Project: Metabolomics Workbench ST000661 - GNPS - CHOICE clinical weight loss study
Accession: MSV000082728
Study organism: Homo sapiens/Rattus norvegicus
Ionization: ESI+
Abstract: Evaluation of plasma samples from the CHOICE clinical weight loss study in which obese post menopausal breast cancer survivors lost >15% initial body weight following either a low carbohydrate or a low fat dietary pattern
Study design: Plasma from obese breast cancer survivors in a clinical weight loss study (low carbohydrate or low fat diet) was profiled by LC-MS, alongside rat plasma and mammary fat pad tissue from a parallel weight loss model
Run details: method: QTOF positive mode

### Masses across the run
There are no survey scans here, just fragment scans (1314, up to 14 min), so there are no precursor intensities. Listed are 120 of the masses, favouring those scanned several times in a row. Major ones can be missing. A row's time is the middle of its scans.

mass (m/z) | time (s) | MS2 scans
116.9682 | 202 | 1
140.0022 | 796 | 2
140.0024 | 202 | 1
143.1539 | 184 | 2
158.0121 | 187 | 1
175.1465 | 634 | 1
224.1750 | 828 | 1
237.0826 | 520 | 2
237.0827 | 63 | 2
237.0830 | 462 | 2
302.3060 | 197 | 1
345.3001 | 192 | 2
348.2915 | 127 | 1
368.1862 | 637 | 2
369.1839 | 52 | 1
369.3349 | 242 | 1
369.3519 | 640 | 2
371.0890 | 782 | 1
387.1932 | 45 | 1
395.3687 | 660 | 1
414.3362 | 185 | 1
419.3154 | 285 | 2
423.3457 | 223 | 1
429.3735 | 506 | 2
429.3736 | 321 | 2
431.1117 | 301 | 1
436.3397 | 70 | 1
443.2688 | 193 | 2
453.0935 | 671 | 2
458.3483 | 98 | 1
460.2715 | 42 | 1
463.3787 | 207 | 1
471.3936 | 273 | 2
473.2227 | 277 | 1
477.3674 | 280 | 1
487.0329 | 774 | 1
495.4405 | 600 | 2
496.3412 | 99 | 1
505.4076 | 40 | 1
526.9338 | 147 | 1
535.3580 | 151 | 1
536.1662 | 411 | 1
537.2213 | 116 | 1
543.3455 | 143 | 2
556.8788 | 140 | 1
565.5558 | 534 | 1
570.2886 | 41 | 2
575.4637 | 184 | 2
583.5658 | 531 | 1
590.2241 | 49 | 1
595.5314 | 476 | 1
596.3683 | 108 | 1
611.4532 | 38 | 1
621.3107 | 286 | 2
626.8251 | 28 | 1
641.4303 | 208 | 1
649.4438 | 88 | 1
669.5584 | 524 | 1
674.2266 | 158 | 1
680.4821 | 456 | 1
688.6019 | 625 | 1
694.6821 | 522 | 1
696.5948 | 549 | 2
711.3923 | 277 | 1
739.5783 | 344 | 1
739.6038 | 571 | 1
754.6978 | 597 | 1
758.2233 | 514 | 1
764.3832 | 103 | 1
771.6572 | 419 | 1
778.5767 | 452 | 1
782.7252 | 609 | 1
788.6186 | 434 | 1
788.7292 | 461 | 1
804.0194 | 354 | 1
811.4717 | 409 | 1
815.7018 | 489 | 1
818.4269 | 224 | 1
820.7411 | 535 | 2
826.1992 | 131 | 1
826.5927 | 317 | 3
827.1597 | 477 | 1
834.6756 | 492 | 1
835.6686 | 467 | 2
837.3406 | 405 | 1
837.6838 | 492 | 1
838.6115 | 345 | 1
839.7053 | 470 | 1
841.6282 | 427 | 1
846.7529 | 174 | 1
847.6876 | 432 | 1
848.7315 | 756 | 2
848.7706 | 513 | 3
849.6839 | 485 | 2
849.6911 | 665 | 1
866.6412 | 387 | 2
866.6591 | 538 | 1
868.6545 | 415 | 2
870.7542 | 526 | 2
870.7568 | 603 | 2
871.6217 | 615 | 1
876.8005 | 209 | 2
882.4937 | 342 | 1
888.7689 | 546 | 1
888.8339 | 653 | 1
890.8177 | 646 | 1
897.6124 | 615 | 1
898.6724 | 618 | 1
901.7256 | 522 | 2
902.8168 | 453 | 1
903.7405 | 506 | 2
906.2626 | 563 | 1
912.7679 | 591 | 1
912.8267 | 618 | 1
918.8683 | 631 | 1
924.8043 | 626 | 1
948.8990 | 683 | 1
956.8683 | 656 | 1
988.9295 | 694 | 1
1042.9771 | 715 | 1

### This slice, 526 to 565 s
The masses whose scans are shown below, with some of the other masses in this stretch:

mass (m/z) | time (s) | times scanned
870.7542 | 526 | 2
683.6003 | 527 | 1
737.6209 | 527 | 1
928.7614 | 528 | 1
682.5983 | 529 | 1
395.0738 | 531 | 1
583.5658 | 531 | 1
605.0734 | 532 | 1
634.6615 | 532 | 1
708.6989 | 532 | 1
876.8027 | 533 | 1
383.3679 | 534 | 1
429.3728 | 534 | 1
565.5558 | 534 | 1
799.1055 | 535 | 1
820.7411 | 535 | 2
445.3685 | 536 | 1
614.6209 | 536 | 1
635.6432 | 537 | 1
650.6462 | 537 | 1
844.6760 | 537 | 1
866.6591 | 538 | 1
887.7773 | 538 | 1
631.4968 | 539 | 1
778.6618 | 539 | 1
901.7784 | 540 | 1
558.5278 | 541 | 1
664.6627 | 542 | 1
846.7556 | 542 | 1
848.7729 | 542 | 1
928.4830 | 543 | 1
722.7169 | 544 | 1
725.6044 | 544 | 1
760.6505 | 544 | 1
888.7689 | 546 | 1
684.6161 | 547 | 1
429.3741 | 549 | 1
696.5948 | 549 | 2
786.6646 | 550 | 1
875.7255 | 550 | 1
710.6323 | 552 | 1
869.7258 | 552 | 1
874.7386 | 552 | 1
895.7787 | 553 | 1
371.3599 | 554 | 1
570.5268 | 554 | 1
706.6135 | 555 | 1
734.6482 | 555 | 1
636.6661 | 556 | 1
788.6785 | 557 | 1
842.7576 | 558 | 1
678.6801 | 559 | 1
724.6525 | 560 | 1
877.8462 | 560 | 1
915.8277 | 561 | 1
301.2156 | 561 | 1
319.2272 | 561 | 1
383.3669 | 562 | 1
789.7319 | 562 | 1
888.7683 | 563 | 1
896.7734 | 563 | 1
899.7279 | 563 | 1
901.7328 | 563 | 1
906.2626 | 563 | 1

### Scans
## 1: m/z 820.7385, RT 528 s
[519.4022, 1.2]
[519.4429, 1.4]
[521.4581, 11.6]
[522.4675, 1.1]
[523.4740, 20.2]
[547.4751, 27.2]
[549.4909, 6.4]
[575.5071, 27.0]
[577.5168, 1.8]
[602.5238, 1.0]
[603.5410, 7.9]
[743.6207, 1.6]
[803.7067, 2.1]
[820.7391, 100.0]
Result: Composition C51H98NO6+; not identified further. Estimated probability 1.00. Class: Glycerolipids.
Peak assignments:
  820.7391 C51H98NO6+ precursor
  577.5168 C37H69O4+
  575.5071 C37H67O4+
  549.4909 C35H65O4+
  547.4751 C35H63O4+
  523.4740 C33H63O4+
  521.4581 C33H61O4+
  519.4429 C33H59O4+

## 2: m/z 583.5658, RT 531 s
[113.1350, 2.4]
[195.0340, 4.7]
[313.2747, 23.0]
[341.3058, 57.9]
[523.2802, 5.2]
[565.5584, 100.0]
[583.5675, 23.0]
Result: Composition C37H75O4+; not identified further. Estimated probability 1.00. Class: Glycerolipids.
Peak assignments:
  583.5675 C37H75O4+ precursor
  565.5584 C37H73O3+
  341.3058 C21H41O3+
  313.2747 C19H37O3+

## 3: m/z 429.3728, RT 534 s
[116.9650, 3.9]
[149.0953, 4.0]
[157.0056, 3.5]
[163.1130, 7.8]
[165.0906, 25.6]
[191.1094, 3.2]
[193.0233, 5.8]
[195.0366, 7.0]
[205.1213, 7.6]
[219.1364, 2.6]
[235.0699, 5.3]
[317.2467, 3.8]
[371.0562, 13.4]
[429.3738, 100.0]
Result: Best ion formula, uncertain: C29H49O2+. This scan alone may not settle the call.

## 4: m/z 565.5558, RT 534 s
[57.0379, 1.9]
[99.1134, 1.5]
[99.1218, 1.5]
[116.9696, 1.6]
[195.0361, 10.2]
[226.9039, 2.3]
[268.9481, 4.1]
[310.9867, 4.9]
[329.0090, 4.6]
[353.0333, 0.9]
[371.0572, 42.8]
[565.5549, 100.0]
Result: Composition C37H73O3+; not identified further. This ion alone may not settle the call.

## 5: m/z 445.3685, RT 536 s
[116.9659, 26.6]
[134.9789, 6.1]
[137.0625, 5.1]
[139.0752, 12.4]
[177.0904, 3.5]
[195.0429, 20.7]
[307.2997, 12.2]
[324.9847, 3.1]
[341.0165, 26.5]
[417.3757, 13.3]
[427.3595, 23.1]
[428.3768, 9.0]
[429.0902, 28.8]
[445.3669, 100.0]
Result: Composition C29H49O3+; not identified further. This scan alone may not settle the call.

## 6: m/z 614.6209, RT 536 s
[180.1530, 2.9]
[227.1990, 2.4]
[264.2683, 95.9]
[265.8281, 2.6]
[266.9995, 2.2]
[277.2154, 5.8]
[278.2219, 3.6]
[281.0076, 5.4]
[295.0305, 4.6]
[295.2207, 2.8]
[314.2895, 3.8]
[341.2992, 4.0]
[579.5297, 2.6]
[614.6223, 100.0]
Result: Best ion formula, uncertain: C42H80NO+. This scan alone may not settle the call. Estimated probability 0.70.
Peak assignments:
  614.6223 C42H80NO+ precursor
  264.2683 C18H34N+

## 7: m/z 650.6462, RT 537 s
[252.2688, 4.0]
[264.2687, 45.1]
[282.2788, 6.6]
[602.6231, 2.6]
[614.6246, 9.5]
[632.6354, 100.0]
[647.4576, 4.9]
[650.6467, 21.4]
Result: Cer 18:1;O2/24:0, C42H83NO3, [M+H]+; ceramide by its class-specific fragments. Double-bond positions are not determined.
Peak assignments:
  650.6467 C42H84NO3+ precursor
  632.6354 C42H82NO2+
  614.6246 C42H80NO+
  282.2788 C18H36NO+
  264.2687 C18H34N+
  252.2688 C17H34N+

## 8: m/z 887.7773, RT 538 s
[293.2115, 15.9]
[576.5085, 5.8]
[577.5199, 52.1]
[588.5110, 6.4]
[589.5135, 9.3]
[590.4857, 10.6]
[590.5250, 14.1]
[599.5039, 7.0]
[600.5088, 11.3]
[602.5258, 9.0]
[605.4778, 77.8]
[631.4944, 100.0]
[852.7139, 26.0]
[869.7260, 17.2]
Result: Best ion formula, uncertain: C55H103N2O6+. This ion alone may not settle the call. Estimated probability 0.62.
Peak assignments:
  631.4944 C39H67O6+
  605.4778 C37H65O6+
  589.5135 C33H69N2O6+
  293.2115 C18H29O3+

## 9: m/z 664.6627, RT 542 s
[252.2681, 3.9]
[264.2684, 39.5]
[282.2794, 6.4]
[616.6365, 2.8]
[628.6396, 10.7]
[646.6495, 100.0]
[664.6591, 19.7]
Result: The fragments point to ceramide: Cer 18:1;O2/25:0, C43H85NO3, [M+H]+.
Peak assignments:
  664.6591 C43H86NO3+ precursor
  646.6495 C43H84NO2+
  628.6396 C43H82NO+
  282.2794 C18H36NO+
  264.2684 C18H34N+

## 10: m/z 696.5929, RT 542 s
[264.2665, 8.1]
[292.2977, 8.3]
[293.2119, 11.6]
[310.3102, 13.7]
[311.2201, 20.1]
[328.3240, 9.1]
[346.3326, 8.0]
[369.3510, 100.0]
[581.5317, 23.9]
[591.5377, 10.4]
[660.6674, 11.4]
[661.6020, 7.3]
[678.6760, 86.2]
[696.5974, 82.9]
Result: Ion C45H78NO4+, likely [M+NH4]+ of C45H74O4; structure open. Estimated probability 0.90. Class: Steroids and steroid derivatives. This scan alone may not settle the call.
Peak assignments:
  696.5974 C45H78NO4+ precursor
  591.5377 C38H71O4+
  581.5317 C40H69O2+
  369.3510 C27H45+
  346.3326 C20H44NO3+
  328.3240 C20H42NO2+
  310.3102 C20H40NO+
  293.2119 C18H29O3+

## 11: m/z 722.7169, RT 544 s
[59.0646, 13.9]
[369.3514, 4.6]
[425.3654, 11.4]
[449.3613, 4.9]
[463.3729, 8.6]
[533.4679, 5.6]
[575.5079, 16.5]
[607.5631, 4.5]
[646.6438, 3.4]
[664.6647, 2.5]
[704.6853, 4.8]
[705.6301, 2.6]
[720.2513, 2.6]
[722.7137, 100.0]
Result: No confident formula. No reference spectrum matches.

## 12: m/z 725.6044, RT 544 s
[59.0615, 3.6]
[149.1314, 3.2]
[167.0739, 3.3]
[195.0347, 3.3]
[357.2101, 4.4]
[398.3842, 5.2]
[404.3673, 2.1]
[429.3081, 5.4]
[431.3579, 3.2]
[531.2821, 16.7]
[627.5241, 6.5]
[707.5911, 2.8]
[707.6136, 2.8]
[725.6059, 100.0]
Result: Best ion formula, uncertain: C45H82NaO5+. This ion alone may not settle the call.

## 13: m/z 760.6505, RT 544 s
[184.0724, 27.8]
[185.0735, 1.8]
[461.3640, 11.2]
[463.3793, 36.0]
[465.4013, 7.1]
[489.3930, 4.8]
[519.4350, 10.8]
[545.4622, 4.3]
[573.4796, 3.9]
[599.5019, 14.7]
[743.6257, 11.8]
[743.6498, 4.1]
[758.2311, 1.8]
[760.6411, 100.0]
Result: [M+NH4]+ of TG 44:4, C47H82O6 (rule-based lipid annotation).
Peak assignments:
  760.6411 C47H86NO6+ precursor
  743.6257 C47H83O6+
  599.5019 C39H67O4+
  573.4796 C36H63NO4+•
  489.3930 C31H53O4+
  463.3793 C29H51O4+
  461.3640 C29H49O4+

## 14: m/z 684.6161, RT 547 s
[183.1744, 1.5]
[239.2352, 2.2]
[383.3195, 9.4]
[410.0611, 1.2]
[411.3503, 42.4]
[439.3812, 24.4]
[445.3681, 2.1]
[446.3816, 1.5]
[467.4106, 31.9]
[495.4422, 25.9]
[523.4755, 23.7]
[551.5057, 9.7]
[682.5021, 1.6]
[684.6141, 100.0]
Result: triacylglycerol; TG 38:0; C41H78O6; [M+NH4]+. Only the total of carbons and double bonds is known.
Peak assignments:
  684.6141 C41H82NO6+ precursor
  551.5057 C35H67O4+
  523.4755 C33H63O4+
  495.4422 C31H59O4+
  467.4106 C29H55O4+
  439.3812 C27H51O4+
  411.3503 C25H47O4+

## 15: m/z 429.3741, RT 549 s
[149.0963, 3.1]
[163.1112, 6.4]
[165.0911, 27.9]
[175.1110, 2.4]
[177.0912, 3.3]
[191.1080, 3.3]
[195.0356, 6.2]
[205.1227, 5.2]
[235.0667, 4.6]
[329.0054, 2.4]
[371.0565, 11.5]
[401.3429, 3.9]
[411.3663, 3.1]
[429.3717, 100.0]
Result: Ion C29H49O2+, likely [M+H]+ of C29H48O2; structure open. Estimated probability 0.81. Class: Prenol lipids.
Structure candidates for C29H48O2 [M+H]+, most likely first:
  Cc1c(C)c2c(c(C)c1O)CCC(C)(C=CCC(C)CCCC(C)CCCC(C)C)O2 0.25
  C=C(C)C(CCC(C)CCCC(C)C)CCC1(C)CCc2c(C)c(O)c(C)c(C)c2O1 0.03
  not listed 0.72
Peak assignments:
  429.3717 C29H49O2+ precursor
  401.3429 C27H45O2+
  205.1227 C13H17O2+
  191.1080 C12H15O2+
  177.0912 C11H13O2+
  175.1110 C12H15O+
  165.0911 C10H13O2+
  163.1112 C11H15O+
  149.0963 C10H13O+

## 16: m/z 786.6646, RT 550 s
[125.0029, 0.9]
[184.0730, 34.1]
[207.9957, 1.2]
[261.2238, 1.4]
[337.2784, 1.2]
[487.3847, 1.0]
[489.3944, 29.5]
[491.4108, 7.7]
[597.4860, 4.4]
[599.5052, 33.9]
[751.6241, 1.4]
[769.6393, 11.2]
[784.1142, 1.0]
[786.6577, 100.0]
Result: triacylglycerol; TG 46:5; C49H84O6; [M+NH4]+. Sum composition; the individual chains are not resolved.
Peak assignments:
  786.6577 C49H88NO6+ precursor
  769.6393 C49H85O6+
  751.6241 C49H83O5+
  599.5052 C39H67O4+
  597.4860 C39H65O4+
  491.4108 C31H55O4+
  489.3944 C31H53O4+
  261.2238 C18H29O+

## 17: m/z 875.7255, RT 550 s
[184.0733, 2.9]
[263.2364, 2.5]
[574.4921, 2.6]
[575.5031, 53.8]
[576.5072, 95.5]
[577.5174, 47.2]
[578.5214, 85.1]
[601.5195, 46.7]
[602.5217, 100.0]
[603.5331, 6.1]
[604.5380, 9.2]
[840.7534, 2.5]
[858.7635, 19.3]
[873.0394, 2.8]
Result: Best ion formula, uncertain: C50H101NO8P+. What was isolated is the M+1 isotope of that ion. Estimated probability 0.59.

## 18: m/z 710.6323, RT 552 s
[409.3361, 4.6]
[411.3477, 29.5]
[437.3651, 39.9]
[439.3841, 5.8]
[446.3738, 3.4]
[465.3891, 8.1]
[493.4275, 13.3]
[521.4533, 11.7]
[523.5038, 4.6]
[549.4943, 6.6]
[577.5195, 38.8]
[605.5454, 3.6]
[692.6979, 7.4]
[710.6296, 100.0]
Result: [M+NH4]+ of TG 40:1, C43H80O6 (rule-based lipid annotation). Only the total of carbons and double bonds is known.
Peak assignments:
  710.6296 C43H84NO6+ precursor
  577.5195 C37H69O4+
  493.4275 C31H57O4+
  437.3651 C27H49O4+
  411.3477 C25H47O4+

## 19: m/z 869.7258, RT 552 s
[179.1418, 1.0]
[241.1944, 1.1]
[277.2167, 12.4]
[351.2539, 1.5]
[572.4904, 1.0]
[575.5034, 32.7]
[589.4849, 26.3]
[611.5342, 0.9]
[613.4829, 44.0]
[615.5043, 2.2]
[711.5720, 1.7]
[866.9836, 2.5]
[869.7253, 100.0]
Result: Best ion formula, uncertain: C55H97O7+.
Peak assignments:
  869.7253 C55H97O7+ precursor
  615.5043 C39H67O5+
  613.4829 C39H65O5+
  589.4849 C37H65O5+
  575.5034 C37H67O4+
  277.2167 C18H29O2+

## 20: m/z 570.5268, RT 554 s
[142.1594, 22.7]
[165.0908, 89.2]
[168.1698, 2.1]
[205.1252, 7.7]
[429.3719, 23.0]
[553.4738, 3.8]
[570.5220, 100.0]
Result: Composition C38H68NO2+; not identified further. Estimated probability 0.94.
Peak assignments:
  570.5220 C38H68NO2+ precursor
  429.3719 C29H49O2+
  165.0908 C10H13O2+
  142.1594 C9H20N+

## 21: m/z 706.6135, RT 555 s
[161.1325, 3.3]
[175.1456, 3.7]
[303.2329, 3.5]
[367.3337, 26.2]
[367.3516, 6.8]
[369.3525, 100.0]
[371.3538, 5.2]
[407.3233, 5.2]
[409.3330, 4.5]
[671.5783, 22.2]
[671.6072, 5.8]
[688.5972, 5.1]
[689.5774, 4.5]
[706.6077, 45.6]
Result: Lipid CE 20:4;O (C47H76O3, [M+NH4]+); chains and positions are not fixed. Estimated probability 0.96.
Peak assignments:
  706.6077 C47H80NO3+ precursor
  671.5783 C47H75O2+
  371.3538 C23H47O3+
  369.3525 C27H45+

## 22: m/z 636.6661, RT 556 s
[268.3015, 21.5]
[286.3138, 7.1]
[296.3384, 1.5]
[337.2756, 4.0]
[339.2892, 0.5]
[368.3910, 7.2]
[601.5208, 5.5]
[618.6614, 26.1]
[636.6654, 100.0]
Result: Composition C42H86NO2+; not identified further. This scan alone may not settle the call.

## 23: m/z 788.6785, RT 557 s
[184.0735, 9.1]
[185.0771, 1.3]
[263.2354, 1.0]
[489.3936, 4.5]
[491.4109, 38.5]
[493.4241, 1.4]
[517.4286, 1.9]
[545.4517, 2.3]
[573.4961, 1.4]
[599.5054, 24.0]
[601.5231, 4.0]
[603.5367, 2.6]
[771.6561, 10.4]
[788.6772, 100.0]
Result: Lipid: TG 46:4 (C49H86O6, [M+NH4]+).
Peak assignments:
  788.6772 C49H90NO6+ precursor
  771.6561 C49H87O6+
  603.5367 C39H71O4+
  601.5231 C39H69O4+
  599.5054 C39H67O4+
  517.4286 C33H57O4+
  491.4109 C31H55O4+
  489.3936 C31H53O4+

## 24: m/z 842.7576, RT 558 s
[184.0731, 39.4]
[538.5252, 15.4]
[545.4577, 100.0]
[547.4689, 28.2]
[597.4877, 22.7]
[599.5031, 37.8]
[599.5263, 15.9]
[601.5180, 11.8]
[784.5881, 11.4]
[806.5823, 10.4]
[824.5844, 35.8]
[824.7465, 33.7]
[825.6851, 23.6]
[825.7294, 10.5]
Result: Precursor loses NH3 to 825.7294, H2O to 824.7465. No confident formula. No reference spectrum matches.

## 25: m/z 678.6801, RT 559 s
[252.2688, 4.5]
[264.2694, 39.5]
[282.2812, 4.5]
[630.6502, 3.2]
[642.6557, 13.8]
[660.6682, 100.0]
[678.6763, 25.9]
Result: Level 3: Cer 18:1;O2/26:0 | C44H87NO3 | [M+H]+.
Peak assignments:
  678.6763 C44H88NO3+ precursor
  660.6682 C44H86NO2+
  642.6557 C44H84NO+
  282.2812 C18H36NO+
  264.2694 C18H34N+
  252.2688 C17H34N+

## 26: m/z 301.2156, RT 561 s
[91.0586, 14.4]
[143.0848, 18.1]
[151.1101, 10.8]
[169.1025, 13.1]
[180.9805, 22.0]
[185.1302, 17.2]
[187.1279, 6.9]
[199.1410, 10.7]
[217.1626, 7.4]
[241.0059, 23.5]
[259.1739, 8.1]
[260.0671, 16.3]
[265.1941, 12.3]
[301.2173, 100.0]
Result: Best ion formula, uncertain: C20H29O2+. This ion alone may not settle the call.

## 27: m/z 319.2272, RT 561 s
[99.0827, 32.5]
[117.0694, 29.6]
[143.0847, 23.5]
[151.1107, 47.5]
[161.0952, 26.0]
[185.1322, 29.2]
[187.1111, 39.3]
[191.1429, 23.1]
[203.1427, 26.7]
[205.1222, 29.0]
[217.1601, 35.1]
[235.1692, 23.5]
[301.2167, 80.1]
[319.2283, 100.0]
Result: Tentatively the lipid FA 20:5;O (C20H30O3, [M+H]+). Estimated probability 0.54.
Peak assignments:
  319.2283 C20H31O3+ precursor
  301.2167 C20H29O2+
  235.1692 C15H23O2+
  217.1601 C15H21O+
  205.1222 C13H17O2+
  203.1427 C14H19O+
  191.1429 C13H19O+
  187.1111 C13H15O+
  185.1322 C14H17+
  117.0694 C9H9+

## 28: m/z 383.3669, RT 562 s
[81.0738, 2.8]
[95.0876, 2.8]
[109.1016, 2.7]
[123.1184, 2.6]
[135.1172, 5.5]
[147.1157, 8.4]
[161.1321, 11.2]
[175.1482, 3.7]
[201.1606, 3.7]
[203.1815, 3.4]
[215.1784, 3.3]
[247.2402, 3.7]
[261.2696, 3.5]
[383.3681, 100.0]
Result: Fragments with one fitting formula: 135.1172 C10H15+, 109.1016 C8H13+. No confident formula. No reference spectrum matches.

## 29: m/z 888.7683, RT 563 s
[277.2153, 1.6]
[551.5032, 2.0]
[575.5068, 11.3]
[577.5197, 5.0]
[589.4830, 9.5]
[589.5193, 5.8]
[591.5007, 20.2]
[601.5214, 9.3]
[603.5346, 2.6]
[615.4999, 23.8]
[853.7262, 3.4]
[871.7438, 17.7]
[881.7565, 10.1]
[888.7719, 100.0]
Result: Ion C55H102NO7+, likely [M+NH4]+ of C55H98O7; structure open. Estimated probability 0.97. Class: Glycerolipids.
Peak assignments:
  888.7719 C55H102NO7+ precursor
  871.7438 C55H99O7+
  853.7262 C55H97O6+
  615.4999 C39H67O5+
  603.5346 C39H71O4+
  601.5214 C39H69O4+
  591.5007 C37H67O5+
  589.5193 C38H69O4+
  589.4830 C37H65O5+
  577.5197 C37H69O4+
  575.5068 C37H67O4+
  551.5032 C35H67O4+
  277.2153 C18H29O2+

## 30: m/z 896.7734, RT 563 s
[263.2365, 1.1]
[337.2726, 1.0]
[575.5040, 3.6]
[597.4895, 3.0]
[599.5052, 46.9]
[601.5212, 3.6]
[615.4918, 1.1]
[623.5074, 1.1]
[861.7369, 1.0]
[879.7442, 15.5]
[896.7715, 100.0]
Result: triacylglycerol; TG 54:6; C57H98O6; [M+NH4]+.
Peak assignments:
  896.7715 C57H102NO6+ precursor
  879.7442 C57H99O6+
  601.5212 C39H69O4+
  599.5052 C39H67O4+
  597.4895 C39H65O4+
  575.5040 C37H67O4+

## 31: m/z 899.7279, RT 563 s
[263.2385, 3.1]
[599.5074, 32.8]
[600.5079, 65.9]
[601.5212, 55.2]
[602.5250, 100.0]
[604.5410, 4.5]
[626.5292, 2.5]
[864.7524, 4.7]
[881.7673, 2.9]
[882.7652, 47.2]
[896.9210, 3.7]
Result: Best ion formula, uncertain: C54H100NaO8+. This ion alone may not settle the call. Estimated probability 0.55.
Peak assignments:
  599.5074 C39H67O4+

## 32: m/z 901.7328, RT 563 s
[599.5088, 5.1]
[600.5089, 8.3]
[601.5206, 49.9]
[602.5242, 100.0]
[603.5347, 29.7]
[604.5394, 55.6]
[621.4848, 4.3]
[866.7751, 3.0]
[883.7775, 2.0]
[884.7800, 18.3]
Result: Comes out with scan 30, and the two masses fit one molecule, C57H98O6, as [M+NH4]+ there and [M+Na]+ here. The ion is then C57H98NaO6+.
Peak assignments:
  599.5088 C39H67O4+

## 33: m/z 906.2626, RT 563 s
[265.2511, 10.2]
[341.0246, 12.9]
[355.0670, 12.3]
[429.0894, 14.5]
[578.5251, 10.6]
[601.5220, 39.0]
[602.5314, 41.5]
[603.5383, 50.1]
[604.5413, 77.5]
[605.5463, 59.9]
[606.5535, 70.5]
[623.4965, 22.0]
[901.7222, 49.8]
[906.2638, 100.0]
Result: Likely siloxane background ion. This scan alone may not settle the call. Estimated probability 0.93.

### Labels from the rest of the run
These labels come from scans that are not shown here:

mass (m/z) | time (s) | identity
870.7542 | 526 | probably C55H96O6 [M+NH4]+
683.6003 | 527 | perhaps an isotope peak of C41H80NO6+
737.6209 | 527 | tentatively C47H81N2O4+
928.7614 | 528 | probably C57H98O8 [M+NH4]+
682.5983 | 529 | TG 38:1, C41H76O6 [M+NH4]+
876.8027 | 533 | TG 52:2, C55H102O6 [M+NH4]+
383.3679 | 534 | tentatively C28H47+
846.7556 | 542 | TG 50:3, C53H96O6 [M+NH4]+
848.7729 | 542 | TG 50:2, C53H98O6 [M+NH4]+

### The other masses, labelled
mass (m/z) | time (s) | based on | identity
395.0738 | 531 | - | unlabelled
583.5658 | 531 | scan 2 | C37H75O4+
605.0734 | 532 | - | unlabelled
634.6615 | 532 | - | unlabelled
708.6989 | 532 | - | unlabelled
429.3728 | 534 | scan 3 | tentatively C29H49O2+
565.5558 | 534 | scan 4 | probably C37H73O3+
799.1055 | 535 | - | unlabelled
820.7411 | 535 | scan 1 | C51H98NO6+
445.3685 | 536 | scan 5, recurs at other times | probably C29H49O3+ (perhaps background, or a peak's tail)
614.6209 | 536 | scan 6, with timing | probably [M+H-2H2O]+ of the molecule that gives 650.6462 (Cer 18:1;O2/24:0)
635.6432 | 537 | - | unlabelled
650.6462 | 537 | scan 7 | Cer 18:1;O2/24:0, C42H83NO3 [M+H]+
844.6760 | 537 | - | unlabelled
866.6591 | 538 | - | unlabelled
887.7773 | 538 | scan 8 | tentatively C55H103N2O6+
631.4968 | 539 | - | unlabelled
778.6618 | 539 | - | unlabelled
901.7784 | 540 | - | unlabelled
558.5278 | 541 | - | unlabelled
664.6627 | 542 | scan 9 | Cer 18:1;O2/25:0, C43H85NO3 [M+H]+
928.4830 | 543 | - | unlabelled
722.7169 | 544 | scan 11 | unlabelled
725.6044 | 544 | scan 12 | tentatively C45H82NaO5+
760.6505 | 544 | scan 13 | TG 44:4, C47H82O6 [M+NH4]+
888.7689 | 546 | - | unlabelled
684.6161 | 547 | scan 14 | TG 38:0, C41H78O6 [M+NH4]+
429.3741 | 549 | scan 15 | probably C29H48O2 [M+H]+
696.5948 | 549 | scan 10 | probably C45H74O4 [M+NH4]+
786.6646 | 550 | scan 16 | TG 46:5, C49H84O6 [M+NH4]+
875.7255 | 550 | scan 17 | perhaps an isotope peak of C50H101NO8P+
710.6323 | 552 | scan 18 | TG 40:1, C43H80O6 [M+NH4]+
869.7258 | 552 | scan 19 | tentatively C55H97O7+
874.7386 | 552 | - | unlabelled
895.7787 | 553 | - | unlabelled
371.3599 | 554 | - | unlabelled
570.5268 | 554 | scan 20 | C38H68NO2+
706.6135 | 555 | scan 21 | CE 20:4;O, C47H76O3 [M+NH4]+
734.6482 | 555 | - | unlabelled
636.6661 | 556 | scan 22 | probably C42H86NO2+
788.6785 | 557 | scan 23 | TG 46:4, C49H86O6 [M+NH4]+
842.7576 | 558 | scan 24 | unlabelled
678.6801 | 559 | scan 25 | Cer 18:1;O2/26:0, C44H87NO3 [M+H]+
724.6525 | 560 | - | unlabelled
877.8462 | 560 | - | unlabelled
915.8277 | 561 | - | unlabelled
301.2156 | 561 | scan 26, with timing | probably [M+H-H2O]+ of the molecule that gives 319.2272 (tentatively FA 20:5;O)
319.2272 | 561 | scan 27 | tentatively FA 20:5;O, C20H30O3 [M+H]+
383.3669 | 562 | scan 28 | unlabelled
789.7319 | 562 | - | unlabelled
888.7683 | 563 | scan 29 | probably C55H98O7 [M+NH4]+
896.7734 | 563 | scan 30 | TG 54:6, C57H98O6 [M+NH4]+
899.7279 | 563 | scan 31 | tentatively C54H100NaO8+
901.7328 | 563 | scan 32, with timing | probably [M+Na]+ of the molecule that gives 896.7734 (TG 54:6)
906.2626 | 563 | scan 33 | probably a siloxane background ion

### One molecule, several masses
- At 537 s, 2 masses probably come from one molecule, Cer 18:1;O2/24:0 (C42H83NO3): 650.6462 [M+H]+ and 614.6209 [M+H-2H2O]+.
- At 561 s, 2 masses probably come from one molecule, tentatively FA 20:5;O (C20H30O3): 319.2272 [M+H]+ and 301.2156 [M+H-H2O]+.
- At 563 s, 2 masses probably come from one molecule, TG 54:6 (C57H98O6): 896.7734 [M+NH4]+ and 901.7328 [M+Na]+.